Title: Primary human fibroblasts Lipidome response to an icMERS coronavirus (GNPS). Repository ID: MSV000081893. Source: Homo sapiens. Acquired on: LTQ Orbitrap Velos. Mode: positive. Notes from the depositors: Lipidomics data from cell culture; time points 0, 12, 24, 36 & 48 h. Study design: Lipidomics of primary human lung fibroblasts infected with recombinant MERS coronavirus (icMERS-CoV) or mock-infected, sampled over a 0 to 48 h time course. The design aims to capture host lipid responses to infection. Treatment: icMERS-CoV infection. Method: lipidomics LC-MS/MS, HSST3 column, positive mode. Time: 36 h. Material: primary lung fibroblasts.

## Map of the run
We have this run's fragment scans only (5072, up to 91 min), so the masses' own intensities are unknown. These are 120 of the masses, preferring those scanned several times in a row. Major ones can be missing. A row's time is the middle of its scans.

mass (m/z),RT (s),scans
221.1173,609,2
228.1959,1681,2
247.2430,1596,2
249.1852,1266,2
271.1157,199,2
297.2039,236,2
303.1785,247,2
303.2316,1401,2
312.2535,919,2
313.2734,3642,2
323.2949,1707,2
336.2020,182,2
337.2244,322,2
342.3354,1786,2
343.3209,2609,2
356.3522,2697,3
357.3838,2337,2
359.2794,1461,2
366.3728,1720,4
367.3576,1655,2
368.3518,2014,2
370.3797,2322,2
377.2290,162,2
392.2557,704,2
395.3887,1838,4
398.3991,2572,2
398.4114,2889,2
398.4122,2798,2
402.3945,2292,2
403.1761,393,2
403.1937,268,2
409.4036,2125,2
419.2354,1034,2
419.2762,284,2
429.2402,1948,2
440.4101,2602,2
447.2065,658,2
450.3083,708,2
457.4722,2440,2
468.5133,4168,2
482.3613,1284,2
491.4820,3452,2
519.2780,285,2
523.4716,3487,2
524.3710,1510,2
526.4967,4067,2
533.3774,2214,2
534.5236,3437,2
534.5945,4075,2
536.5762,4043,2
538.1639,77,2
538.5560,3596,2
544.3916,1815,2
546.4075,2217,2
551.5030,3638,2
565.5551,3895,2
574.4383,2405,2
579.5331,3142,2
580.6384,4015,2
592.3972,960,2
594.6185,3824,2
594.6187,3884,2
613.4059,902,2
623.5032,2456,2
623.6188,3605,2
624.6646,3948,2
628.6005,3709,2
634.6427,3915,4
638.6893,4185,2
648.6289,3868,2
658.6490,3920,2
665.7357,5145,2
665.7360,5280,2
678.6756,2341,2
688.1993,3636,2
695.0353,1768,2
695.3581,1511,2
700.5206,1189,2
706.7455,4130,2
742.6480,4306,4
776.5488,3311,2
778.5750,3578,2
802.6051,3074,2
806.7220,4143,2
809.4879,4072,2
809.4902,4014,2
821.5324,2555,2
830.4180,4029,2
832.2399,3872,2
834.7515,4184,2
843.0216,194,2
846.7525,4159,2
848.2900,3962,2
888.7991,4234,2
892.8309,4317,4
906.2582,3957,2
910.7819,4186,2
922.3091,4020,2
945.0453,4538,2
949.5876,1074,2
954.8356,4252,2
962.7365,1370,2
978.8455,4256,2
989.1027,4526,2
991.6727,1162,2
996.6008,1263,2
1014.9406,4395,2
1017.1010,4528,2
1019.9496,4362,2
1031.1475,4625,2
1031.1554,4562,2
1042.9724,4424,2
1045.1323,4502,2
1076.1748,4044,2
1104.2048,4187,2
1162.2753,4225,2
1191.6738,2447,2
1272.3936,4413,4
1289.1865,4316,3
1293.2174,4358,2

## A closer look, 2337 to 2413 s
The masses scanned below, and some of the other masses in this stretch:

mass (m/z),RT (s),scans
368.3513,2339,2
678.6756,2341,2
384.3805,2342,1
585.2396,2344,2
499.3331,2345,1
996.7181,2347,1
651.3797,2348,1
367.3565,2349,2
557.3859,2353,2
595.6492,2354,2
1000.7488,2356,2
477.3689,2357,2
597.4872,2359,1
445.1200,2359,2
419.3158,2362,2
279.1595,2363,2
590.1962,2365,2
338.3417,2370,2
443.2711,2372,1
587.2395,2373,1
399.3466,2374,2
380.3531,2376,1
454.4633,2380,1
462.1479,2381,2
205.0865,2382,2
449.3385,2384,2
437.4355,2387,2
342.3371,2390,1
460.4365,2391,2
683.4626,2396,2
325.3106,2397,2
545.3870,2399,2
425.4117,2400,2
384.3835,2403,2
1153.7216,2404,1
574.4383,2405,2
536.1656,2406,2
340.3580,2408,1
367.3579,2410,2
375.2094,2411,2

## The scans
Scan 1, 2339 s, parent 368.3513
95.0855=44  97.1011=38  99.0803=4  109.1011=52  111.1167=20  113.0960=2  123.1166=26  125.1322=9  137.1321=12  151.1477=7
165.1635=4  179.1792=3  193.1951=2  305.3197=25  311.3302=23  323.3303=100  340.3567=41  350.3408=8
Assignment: Best ion formula, uncertain: C23H46NO2+. Confidence 0.59.
Peaks:
m/z 95.0855 C7H11+
m/z 97.1011 C7H13+
m/z 109.1011 C8H13+
m/z 111.1167 C8H15+
m/z 123.1166 C9H15+
m/z 125.1322 C9H17+
m/z 137.1321 C10H17+
m/z 151.1477 C11H19+
m/z 165.1635 C12H21+
m/z 305.3197 C22H41+ loss of CH5NO2
m/z 311.3302 C21H43O+ loss of C2H3NO
m/z 323.3303 C22H43O+ loss of CH3NO
m/z 340.3567 C22H46NO+ loss of CO
m/z 350.3408 C23H44NO+ loss of H2O

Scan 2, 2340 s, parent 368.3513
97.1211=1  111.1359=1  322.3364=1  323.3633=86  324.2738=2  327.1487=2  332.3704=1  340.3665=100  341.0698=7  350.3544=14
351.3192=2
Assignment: The ion is C23H46NO2+. A better scan would help confirm this. Some main peaks are unassigned, so the spectrum may be mixed.

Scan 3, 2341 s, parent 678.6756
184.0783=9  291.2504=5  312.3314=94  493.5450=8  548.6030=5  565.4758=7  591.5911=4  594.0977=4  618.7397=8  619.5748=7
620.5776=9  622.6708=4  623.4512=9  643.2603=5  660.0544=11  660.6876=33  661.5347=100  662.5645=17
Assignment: Best ion formula, uncertain: C44H88NO3+. Some main peaks are unassigned, so the spectrum may be mixed.

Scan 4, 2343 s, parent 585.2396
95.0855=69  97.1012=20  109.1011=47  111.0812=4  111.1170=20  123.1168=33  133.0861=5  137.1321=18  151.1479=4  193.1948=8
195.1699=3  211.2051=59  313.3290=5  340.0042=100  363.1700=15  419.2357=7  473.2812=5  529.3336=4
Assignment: Low-mass fragments fit 137.1321 C10H17+, 123.1168 C9H15+, 111.1170 C8H15+, 109.1011 C8H13+, 97.1012 C7H13+, 95.0855 C7H11+.

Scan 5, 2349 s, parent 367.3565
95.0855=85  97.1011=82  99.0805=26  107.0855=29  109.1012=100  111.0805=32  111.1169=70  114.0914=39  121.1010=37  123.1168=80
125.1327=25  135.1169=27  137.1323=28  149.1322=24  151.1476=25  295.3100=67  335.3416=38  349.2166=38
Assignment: Likely formula C24H46O2 ([M+H]+, ion C24H47O2+). Confidence 0.80.
Peaks:
m/z 95.0855 C7H11+
m/z 97.1011 C7H13+
m/z 99.0805 C6H11O+
m/z 107.0855 C8H11+
m/z 109.1012 C8H13+
m/z 111.0805 C7H11O+
m/z 111.1169 C8H15+
m/z 121.1010 C9H13+
m/z 123.1168 C9H15+
m/z 125.1327 C9H17+
m/z 135.1169 C10H15+
m/z 137.1323 C10H17+
m/z 149.1322 C11H17+
m/z 151.1476 C11H19+

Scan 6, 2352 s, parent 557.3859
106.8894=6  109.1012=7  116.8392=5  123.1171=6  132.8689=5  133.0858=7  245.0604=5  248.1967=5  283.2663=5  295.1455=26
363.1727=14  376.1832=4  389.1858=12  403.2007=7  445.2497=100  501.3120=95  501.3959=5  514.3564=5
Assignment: Low-mass fragments fit 123.1171 C9H15+, 109.1012 C8H13+.

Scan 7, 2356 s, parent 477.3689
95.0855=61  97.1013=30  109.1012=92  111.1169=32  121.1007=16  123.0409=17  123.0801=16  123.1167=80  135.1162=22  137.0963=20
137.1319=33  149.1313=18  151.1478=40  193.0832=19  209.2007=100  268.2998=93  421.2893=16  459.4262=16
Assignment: Tentative formulas, best first: C28H49N2O4+ 0.69. If right, neutral C28H48N2O4, [M+H]+. Assuming C28H49N2O4+: assigned product ions: 268.2998 C18H38N+, 209.2007 C13H25N2+, 151.1478 C11H19+, 137.1319 C10H17+, 137.0963 C9H13O+, 135.1162 C10H15+, 123.1167 C9H15+, 123.0801 C8H11O+, 123.0409 C2H7N2O4+, 121.1007 C9H13+, 111.1169 C8H15+, 109.1012 C8H13+, 97.1013 C7H13+, 95.0855 C7H11+.

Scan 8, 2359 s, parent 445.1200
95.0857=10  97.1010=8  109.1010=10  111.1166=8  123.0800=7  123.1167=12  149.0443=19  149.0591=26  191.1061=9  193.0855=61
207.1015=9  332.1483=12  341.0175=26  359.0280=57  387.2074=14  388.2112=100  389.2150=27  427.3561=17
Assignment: Reads as siloxane background ion. Confidence 0.95.

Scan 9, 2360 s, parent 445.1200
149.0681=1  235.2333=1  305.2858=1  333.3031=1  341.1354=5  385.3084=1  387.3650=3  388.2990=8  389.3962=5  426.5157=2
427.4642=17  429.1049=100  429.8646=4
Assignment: Reads as siloxane background ion. A better scan would help confirm this. Confidence 0.93.

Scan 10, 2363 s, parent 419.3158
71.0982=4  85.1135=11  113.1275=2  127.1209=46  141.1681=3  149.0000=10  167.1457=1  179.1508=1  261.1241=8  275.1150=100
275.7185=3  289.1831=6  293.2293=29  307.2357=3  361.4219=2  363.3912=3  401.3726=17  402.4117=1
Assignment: Best ion formula, uncertain: C26H43O4+. A better scan would help confirm this. Some main peaks are unassigned, so the spectrum may be mixed.

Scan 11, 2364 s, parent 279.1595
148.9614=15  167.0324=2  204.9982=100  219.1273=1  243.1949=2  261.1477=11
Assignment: The ion is C16H23O4+. A better scan would help confirm this. Some main peaks are unassigned, so the spectrum may be mixed.

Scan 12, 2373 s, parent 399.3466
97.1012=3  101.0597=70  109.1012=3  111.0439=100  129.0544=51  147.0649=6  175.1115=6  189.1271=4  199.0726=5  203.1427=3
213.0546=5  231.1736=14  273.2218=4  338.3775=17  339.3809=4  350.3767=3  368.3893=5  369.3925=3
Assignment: Likely formula C24H46O4 ([M+H]+, ion C24H47O4+). Confidence 0.94. Likely class: Fatty Acyls.
Possible structures for C24H46O4 [M+H]+ (probability):
bis(7-methyloctyl) hexanedioate, CC(C)CCCCCCOC(=O)CCCCC(=O)OCCCCCCC(C)C 0.15
something else 0.85
Peaks:
m/z 101.0597 C5H9O2+
m/z 111.0439 C6H7O2+
m/z 129.0544 C6H9O3+
m/z 147.0649 C6H11O4+
m/z 175.1115 C12H15O+
m/z 189.1271 C13H17O+

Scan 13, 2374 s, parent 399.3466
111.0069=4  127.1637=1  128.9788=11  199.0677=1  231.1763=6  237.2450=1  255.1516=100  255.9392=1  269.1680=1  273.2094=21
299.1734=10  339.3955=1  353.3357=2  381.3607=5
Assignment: The ion is C24H47O4+. A better scan would help confirm this. Some main peaks are unassigned, so the spectrum may be mixed.

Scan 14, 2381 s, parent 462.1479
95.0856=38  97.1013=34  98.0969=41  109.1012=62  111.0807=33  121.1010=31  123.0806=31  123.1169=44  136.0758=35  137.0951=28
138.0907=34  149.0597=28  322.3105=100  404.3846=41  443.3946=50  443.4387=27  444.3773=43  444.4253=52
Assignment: Low-mass fragments fit 123.1169 C9H15+, 121.1010 C9H13+, 111.0807 C7H11O+, 109.1012 C8H13+, 98.0969 C6H12N+, 97.1013 C7H13+, 95.0856 C7H11+.

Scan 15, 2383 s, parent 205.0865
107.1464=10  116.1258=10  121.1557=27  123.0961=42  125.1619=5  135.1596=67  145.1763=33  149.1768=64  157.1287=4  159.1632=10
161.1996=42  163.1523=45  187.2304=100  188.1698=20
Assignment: The ion is C12H13O3+. A better scan would help confirm this. Some main peaks are unassigned, so the spectrum may be mixed.

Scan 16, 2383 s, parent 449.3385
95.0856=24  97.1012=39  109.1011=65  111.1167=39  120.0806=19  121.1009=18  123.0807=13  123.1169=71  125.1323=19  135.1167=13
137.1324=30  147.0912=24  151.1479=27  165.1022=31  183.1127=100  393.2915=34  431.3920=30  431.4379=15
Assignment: Low-mass fragments fit 151.1479 C11H19+, 147.0912 C9H11N2+, 137.1324 C10H17+, 135.1167 C10H15+, 125.1323 C9H17+, 123.1169 C9H15+, 123.0807 C8H11O+, 121.1009 C9H13+, 120.0806 C8H10N+, 111.1167 C8H15+, 109.1011 C8H13+, 97.1012 C7H13+, 95.0856 C7H11+. Possible markers: 120.0806 (phenylalanine immonium). Tentative formulas, best first: C26H45N2O4+ 0.18.

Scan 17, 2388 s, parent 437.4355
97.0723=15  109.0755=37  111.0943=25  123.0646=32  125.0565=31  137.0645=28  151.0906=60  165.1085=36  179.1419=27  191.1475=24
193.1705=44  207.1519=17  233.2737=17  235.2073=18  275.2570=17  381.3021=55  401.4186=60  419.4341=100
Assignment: Best ion formula, uncertain: C29H57O2+. A better scan would help confirm this. Some main peaks are unassigned, so the spectrum may be mixed.

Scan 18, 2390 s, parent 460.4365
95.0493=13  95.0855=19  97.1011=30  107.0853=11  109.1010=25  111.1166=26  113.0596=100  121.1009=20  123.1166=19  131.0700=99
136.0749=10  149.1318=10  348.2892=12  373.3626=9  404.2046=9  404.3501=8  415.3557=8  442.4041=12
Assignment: Tentative formulas, best first: C27H58NO4+ 0.65. Assuming C27H58NO4+: fragment formulas: 149.1318 C11H17+, 131.0700 C6H11O3+, 123.1166 C9H15+, 121.1009 C9H13+, 113.0596 C6H9O2+, 111.1166 C8H15+, 109.1010 C8H13+, 107.0853 C8H11+, 97.1011 C7H13+, 95.0855 C7H11+, 95.0493 C6H7O+.

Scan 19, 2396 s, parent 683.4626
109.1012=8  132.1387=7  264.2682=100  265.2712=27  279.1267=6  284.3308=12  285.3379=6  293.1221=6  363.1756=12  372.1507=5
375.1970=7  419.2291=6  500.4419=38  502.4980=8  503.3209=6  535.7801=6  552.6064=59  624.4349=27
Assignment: Low-mass fragments fit 132.1387 C7H18NO+, 109.1012 C8H13+.

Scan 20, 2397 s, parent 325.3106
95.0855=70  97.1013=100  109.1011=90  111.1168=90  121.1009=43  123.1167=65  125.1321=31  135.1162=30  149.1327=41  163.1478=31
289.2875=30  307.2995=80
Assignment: Likely formula C21H40O2 ([M+H]+, ion C21H41O2+). Confidence 0.91. Likely class: Fatty Acyls.
Peaks:
m/z 95.0855 C7H11+
m/z 97.1013 C7H13+
m/z 109.1011 C8H13+
m/z 111.1168 C8H15+
m/z 121.1009 C9H13+
m/z 123.1167 C9H15+
m/z 125.1321 C9H17+
m/z 135.1162 C10H15+
m/z 149.1327 C11H17+
m/z 163.1478 C12H19+
m/z 289.2875 C21H37+ loss of 2 H2O
m/z 307.2995 C21H39O+ loss of H2O

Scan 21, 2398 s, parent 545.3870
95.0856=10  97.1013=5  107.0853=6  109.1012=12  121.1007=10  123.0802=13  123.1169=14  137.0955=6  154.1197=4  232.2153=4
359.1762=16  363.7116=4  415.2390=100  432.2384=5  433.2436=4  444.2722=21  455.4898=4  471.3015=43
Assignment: Low-mass fragments fit 123.1169 C9H15+, 121.1007 C9H13+, 109.1012 C8H13+, 107.0853 C8H11+, 95.0856 C7H11+.

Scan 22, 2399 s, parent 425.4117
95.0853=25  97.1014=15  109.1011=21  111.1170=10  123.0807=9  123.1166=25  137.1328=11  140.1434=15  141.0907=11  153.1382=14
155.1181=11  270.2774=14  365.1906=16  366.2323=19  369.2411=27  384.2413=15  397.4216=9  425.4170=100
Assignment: Low-mass fragments fit 155.1181 C8H15N2O+, 153.1382 C9H17N2+, 140.1434 C9H18N+, 137.1328 C10H17+, 123.1166 C9H15+, 123.0807 C8H11O+, 111.1170 C8H15+, 109.1011 C8H13+, 97.1014 C7H13+, 95.0853 C7H11+.

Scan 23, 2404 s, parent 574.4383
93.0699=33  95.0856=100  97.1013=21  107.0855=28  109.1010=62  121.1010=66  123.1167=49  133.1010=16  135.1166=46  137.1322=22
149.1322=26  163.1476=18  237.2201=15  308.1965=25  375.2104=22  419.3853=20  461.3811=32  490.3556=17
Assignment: Low-mass fragments fit 163.1476 C12H19+, 149.1322 C11H17+, 137.1322 C10H17+, 135.1166 C10H15+, 133.1010 C10H13+, 123.1167 C9H15+, 121.1010 C9H13+, 109.1010 C8H13+, 107.0855 C8H11+, 97.1013 C7H13+, 95.0856 C7H11+, 93.0699 C7H9+.

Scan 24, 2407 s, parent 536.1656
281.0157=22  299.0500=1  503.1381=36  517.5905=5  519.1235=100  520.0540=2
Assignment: Reads as siloxane background ion. A better scan would help confirm this. Confidence 0.93.

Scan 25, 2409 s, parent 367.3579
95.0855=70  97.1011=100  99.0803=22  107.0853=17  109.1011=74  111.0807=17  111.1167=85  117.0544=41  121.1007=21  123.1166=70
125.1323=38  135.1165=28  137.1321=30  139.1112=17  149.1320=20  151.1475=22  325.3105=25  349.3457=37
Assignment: Tentatively the lipid FA 24:1 (C24H46O2, [M+H]+). A better scan would help confirm this. Confidence 0.67.
Peaks:
m/z 95.0855 C7H11+
m/z 97.1011 C7H13+
m/z 99.0803 C6H11O+
m/z 107.0853 C8H11+
m/z 109.1011 C8H13+
m/z 111.0807 C7H11O+
m/z 111.1167 C8H15+
m/z 121.1007 C9H13+
m/z 123.1166 C9H15+
m/z 125.1323 C9H17+
m/z 135.1165 C10H15+
m/z 137.1321 C10H17+
m/z 139.1112 C9H15O+
m/z 149.1320 C11H17+
m/z 151.1475 C11H19+
m/z 325.3105 C21H41O2+ loss of C3H6
m/z 349.3457 C24H45O+ loss of H2O

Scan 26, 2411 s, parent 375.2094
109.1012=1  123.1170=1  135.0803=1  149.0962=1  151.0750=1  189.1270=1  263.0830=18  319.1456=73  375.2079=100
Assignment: Precursor loses C4H8 to 319.1456. Tentative formulas, best first: C21H31N2O2S+ 0.27.

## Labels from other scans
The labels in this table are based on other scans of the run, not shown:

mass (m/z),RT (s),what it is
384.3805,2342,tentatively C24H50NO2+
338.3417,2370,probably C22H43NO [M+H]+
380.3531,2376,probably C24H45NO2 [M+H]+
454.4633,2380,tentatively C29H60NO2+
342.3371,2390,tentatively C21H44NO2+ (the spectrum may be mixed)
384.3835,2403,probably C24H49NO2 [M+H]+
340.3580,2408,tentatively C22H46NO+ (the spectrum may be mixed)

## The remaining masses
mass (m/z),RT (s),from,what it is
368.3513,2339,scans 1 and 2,tentatively C23H46NO2+
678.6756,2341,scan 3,tentatively C44H88NO3+ (the spectrum may be mixed)
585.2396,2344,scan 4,unassigned
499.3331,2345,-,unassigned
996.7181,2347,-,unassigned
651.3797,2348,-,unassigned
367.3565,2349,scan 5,probably C24H46O2 [M+H]+
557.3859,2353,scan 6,unassigned
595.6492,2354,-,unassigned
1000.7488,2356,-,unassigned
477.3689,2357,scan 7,unassigned
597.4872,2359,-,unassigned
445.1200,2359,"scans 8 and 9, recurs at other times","probably a siloxane background ion (perhaps background, or a peak's tail)"
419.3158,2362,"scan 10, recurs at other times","tentatively C26H43O4+ (the spectrum may be mixed) (perhaps background, or a peak's tail)"
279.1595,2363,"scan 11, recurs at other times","probably C16H23O4+ (the spectrum may be mixed) (perhaps background, or a peak's tail)"
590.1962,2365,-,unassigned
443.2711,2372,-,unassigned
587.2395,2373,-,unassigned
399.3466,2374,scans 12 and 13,probably C24H46O4 [M+H]+
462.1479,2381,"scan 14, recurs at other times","unassigned (perhaps background, or a peak's tail)"
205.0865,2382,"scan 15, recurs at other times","probably C12H13O3+ (the spectrum may be mixed) (perhaps background, or a peak's tail)"
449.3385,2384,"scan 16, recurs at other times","unassigned (perhaps background, or a peak's tail)"
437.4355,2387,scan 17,tentatively C29H57O2+ (the spectrum may be mixed)
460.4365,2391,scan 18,unassigned
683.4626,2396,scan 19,unassigned
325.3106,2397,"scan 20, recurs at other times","probably C21H40O2 [M+H]+ (perhaps background, or a peak's tail)"
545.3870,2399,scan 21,unassigned
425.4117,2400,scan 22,unassigned
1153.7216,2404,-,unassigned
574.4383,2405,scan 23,unassigned
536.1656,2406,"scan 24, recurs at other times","probably a siloxane background ion (perhaps background, or a peak's tail)"
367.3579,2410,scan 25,"tentatively FA 24:1, C24H46O2 [M+H]+"
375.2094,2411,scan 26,unassigned